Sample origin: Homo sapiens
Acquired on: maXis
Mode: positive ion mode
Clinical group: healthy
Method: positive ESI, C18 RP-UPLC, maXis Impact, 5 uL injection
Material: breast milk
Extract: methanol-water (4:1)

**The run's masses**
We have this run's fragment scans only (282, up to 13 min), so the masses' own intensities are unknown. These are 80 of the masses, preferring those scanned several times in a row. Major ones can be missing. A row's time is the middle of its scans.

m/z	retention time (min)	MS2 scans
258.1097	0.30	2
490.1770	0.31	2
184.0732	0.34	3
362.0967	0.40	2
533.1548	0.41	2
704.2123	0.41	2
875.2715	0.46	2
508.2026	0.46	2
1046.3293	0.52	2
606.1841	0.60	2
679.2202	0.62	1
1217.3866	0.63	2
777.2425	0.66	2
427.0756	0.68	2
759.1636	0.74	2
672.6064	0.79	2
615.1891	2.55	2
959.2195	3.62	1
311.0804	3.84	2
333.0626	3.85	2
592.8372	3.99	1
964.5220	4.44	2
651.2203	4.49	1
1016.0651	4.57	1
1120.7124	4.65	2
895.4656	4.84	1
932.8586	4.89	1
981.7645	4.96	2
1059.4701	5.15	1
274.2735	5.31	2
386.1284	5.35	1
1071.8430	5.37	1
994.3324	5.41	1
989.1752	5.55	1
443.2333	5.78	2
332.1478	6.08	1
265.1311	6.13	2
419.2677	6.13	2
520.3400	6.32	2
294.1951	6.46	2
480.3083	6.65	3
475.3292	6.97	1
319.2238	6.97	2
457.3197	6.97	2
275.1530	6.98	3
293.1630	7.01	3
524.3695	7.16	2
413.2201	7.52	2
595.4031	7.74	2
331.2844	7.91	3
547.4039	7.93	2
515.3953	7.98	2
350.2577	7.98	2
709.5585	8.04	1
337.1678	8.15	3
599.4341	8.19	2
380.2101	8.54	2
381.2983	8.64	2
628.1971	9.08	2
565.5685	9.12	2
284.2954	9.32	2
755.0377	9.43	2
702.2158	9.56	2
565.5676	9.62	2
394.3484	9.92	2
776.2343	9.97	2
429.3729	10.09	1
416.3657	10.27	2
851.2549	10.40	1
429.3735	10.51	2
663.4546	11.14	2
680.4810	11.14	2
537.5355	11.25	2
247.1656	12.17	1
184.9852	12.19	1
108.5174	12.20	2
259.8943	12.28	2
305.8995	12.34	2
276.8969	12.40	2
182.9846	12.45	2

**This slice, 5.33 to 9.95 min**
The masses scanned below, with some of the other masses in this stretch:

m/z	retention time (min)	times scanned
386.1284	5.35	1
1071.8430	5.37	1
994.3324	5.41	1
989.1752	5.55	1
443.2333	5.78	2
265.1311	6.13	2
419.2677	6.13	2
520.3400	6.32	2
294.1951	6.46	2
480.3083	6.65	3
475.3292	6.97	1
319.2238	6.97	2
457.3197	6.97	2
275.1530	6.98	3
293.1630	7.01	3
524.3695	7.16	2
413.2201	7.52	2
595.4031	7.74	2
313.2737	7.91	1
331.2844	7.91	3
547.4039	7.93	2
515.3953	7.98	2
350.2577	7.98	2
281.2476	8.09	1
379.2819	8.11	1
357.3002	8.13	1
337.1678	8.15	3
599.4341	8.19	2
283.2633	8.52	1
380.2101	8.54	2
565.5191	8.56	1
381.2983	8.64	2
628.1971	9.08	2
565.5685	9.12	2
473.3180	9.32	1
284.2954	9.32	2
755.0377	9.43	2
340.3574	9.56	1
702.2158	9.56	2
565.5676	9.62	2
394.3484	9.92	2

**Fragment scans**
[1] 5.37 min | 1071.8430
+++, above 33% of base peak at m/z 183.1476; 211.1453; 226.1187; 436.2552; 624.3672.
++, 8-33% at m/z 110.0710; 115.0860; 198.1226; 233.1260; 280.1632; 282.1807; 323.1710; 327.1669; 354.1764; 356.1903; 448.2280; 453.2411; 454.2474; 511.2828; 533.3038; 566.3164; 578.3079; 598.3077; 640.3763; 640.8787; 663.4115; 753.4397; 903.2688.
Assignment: Small ions: 115.0860 C5H11N2O+, 110.0710 C5H8N3+. Commonly read as 110.0710 (histidine immonium), though other structures fit.

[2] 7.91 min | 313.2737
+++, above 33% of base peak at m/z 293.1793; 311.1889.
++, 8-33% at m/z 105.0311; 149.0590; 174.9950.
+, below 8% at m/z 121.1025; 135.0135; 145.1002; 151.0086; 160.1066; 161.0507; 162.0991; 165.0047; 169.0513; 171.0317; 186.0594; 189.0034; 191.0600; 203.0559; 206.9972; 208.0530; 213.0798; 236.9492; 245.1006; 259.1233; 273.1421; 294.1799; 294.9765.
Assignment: Ion formula probably C19H37O3+. Another ion of the same compound would help confirm this. Much of the strong signal is not assigned to this ion.

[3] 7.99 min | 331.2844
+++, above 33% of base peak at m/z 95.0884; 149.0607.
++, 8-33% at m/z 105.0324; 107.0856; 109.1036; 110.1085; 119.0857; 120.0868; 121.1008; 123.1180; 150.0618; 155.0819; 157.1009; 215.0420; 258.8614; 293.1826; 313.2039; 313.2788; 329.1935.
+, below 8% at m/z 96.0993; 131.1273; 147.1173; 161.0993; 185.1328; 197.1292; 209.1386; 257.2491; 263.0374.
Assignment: Ion formula probably C19H39O4+.

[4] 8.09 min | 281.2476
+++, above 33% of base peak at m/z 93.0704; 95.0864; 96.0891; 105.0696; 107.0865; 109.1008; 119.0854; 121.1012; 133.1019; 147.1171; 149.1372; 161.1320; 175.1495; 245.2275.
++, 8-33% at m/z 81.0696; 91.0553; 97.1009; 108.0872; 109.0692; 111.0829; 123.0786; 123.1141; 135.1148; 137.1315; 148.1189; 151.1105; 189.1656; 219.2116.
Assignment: The ion is C18H33O2+. This scan alone may not settle the call. Estimated probability 0.98.
Fragment ions:
- 245.2275 C18H29+ loss of 2 H2O
- 219.2116 C16H27+ loss of C2H6O2
- 147.1171 C11H15+
- 137.1315 C10H17+
- 133.1019 C10H13+
- 121.1012 C9H13+
- 119.0854 C9H11+
- 109.1008 C8H13+
- 107.0865 C8H11+
- 105.0696 C8H9+
- 97.1009 C7H13+
- 95.0864 C7H11+
- 93.0704 C7H9+
- 81.0696 C6H9+

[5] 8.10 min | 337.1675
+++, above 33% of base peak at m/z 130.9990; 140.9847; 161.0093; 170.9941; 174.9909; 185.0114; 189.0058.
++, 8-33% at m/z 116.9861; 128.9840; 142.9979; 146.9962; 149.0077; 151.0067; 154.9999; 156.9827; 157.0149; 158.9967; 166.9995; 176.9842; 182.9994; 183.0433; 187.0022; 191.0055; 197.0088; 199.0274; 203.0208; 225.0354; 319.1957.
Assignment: Likely metal adduct ion. Estimated probability 0.71.

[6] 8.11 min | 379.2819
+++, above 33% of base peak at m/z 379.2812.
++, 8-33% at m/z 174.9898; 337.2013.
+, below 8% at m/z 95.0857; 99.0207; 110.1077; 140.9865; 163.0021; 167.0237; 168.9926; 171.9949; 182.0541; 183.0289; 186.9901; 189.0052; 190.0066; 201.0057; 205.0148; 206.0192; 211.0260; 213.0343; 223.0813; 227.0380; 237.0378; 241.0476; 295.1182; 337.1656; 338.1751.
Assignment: The ion is C21H40NaO4+. Another ion of the same compound would help confirm this.

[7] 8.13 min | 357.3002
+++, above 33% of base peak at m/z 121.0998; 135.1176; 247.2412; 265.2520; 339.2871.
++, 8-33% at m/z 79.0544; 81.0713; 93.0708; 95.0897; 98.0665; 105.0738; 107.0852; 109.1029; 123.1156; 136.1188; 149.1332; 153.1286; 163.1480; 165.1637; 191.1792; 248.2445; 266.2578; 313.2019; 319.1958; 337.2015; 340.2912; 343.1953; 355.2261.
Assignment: The ion is C21H41O4+. This scan alone may not settle the call.

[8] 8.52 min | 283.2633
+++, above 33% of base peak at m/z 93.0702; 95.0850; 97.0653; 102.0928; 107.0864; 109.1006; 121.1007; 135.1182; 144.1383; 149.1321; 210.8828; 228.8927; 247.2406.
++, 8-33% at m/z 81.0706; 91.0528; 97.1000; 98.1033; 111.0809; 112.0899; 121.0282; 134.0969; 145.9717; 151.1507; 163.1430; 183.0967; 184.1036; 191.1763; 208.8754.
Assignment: The ion is C18H35O2+. Much of the strong signal is not assigned to this ion.

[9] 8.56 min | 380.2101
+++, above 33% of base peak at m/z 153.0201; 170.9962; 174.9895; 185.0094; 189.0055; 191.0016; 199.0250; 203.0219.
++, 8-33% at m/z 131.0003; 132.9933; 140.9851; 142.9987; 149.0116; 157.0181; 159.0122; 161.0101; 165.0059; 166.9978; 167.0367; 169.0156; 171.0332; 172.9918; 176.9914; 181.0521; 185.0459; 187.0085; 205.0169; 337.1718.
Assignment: Likely metal adduct ion. Estimated probability 0.60.

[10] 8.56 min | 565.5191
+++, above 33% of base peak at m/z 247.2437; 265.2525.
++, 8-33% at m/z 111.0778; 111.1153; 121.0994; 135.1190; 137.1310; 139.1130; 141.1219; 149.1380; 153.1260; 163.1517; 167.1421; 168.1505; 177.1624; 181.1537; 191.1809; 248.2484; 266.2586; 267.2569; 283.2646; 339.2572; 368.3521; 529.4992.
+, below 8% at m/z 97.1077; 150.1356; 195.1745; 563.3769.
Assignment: The ion is C36H69O4+.

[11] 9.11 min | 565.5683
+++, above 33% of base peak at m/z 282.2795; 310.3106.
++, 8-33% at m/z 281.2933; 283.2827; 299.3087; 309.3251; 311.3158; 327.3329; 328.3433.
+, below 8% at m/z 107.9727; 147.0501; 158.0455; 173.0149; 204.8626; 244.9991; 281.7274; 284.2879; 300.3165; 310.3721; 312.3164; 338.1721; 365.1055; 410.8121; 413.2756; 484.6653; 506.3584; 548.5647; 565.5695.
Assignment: Likely N-[2-(hexadecanoylamino)ethyl]octadecanamide, CCCCCCCCCCCCCCCCCC(=O)NCCNC(=O)CCCCCCCCCCCCCCC or a close isomer (C36H72N2O2, [M+H]+). Estimated probability 0.74. Likely class: Fatty Acyls. This scan alone may not settle the call.
Fragment ions:
- 565.5695 C36H73N2O2+ precursor
- 310.3106 C20H40NO+
- 309.3251 C20H41N2+
- 282.2795 C18H36NO+

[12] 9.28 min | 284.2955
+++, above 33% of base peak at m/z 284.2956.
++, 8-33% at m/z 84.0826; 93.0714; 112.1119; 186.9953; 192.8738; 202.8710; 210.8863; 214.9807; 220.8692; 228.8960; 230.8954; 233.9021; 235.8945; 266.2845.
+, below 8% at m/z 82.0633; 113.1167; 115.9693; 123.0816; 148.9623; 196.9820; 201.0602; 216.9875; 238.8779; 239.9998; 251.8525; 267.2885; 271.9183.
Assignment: Ion formula probably C18H38NO+.

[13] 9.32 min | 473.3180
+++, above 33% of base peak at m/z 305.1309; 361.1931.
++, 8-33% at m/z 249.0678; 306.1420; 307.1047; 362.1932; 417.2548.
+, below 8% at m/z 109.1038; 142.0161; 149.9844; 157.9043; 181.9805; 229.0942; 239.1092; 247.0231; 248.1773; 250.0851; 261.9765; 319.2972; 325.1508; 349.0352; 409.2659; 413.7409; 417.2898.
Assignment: Likely formula C29H45O3P ([M+H]+, ion C29H46O3P+). This scan alone may not settle the call. Estimated probability 0.70.
Fragment ions:
- 417.2548 C25H38O3P+ loss of C4H8
- 361.1931 C21H30O3P+
- 305.1309 C17H22O3P+
- 249.0678 C13H14O3P+
Chance of each structure for C29H45O3P [M+H]+:
- bis(2,4-ditert-butylphenyl) methyl phosphite, COP(Oc1ccc(C(C)(C)C)cc1C(C)(C)C)Oc1ccc(C(C)(C)C)cc1C(C)(C)C, p=0.19
- CC(C)(C)c1ccc(OP(C)(=O)Oc2ccc(C(C)(C)C)cc2C(C)(C)C)c(C(C)(C)C)c1, p=0.10
- something else, p=0.71

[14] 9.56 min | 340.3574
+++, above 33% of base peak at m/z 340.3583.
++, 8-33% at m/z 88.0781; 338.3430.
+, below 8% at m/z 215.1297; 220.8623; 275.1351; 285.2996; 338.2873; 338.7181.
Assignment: Ion formula probably C22H46NO+.

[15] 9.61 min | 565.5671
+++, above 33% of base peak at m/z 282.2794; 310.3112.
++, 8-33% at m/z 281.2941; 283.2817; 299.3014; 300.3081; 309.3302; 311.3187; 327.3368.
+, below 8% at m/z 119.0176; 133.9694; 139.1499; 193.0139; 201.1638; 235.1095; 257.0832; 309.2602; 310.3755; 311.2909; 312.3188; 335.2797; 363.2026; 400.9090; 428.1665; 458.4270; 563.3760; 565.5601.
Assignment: Ion formula probably C36H73N2O2+. This spectrum alone may not be enough to confirm it. Estimated probability 0.83.
Fragment ions:
- 565.5601 C36H73N2O2+ precursor
- 327.3368 C20H43N2O+
- 310.3112 C20H40NO+
- 282.2794 C18H36NO+
- 281.2941 C18H37N2+
Chance of each structure for C36H72N2O2 [M+H]+:
- N-[2-(hexadecanoylamino)ethyl]octadecanamide, CCCCCCCCCCCCCCCCCC(=O)NCCNC(=O)CCCCCCCCCCCCCCC, p=0.11
- CCCCCCCCCCCCCCCC(=O)NCCN(CC)C(=O)CCCCCCCCCCCCCCC (in silico), p=0.05
- something else, p=0.84

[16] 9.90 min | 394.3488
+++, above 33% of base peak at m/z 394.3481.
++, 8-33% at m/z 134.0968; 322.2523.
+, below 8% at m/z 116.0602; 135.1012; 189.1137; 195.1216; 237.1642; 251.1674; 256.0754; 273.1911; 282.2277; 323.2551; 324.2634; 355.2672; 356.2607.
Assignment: [M+H]+ of C28H43N; best candidate, uncertain: DODPA, CC(C)(C)CC(C)(C)c1ccc(Nc2ccc(C(C)(C)CC(C)(C)C)cc2)cc1. This scan alone may not settle the call. Estimated probability 0.63.
Fragment ions:
- 394.3481 C28H44N+ precursor
- 322.2523 C23H32N+ loss of C5H12
- 134.0968 C9H12N+
Chance of each structure for C28H43N [M+H]+:
- DODPA, CC(C)(C)CC(C)(C)c1ccc(Nc2ccc(C(C)(C)CC(C)(C)C)cc2)cc1, p=0.63
- CCC(C)CC(C)(C)c1ccc(Nc2ccc(C(C)(C)CC(C)(C)C)cc2)cc1, p=0.04
- something else, p=0.33

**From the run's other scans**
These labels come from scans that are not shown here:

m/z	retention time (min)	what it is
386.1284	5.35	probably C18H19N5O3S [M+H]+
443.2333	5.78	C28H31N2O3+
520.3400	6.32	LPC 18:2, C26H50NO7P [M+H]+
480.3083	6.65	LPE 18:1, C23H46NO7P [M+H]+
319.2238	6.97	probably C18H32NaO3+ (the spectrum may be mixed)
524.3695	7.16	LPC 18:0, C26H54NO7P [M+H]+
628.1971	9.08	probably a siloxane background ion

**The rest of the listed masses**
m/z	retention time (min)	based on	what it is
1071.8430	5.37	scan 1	no label
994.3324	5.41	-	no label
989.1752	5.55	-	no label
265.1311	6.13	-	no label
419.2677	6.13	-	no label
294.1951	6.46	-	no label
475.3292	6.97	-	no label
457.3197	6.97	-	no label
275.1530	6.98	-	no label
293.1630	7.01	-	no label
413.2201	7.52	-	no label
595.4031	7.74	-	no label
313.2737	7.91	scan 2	tentatively C19H37O3+ (the spectrum may be mixed)
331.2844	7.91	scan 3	tentatively C19H39O4+
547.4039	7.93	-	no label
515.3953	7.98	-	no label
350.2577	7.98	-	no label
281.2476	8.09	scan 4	probably C18H33O2+
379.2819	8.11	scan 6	probably C21H40NaO4+
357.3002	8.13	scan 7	probably C21H41O4+
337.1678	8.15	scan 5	probably a metal adduct ion
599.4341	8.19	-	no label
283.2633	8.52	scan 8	probably C18H35O2+ (the spectrum may be mixed)
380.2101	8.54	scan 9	probably a metal adduct ion
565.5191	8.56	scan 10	probably C36H69O4+
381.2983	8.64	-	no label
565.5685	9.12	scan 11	likely N-[2-(hexadecanoylamino)ethyl]octadecanamide or an isomer, C36H72N2O2 [M+H]+, usually a lab contaminant
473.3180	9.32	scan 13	probably C29H45O3P [M+H]+
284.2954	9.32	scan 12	tentatively C18H38NO+
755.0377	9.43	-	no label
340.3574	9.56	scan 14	tentatively C22H46NO+
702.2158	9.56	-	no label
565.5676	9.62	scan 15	tentatively C36H73N2O2+
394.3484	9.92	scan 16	tentatively DODPA, C28H43N [M+H]+, usually a lab contaminant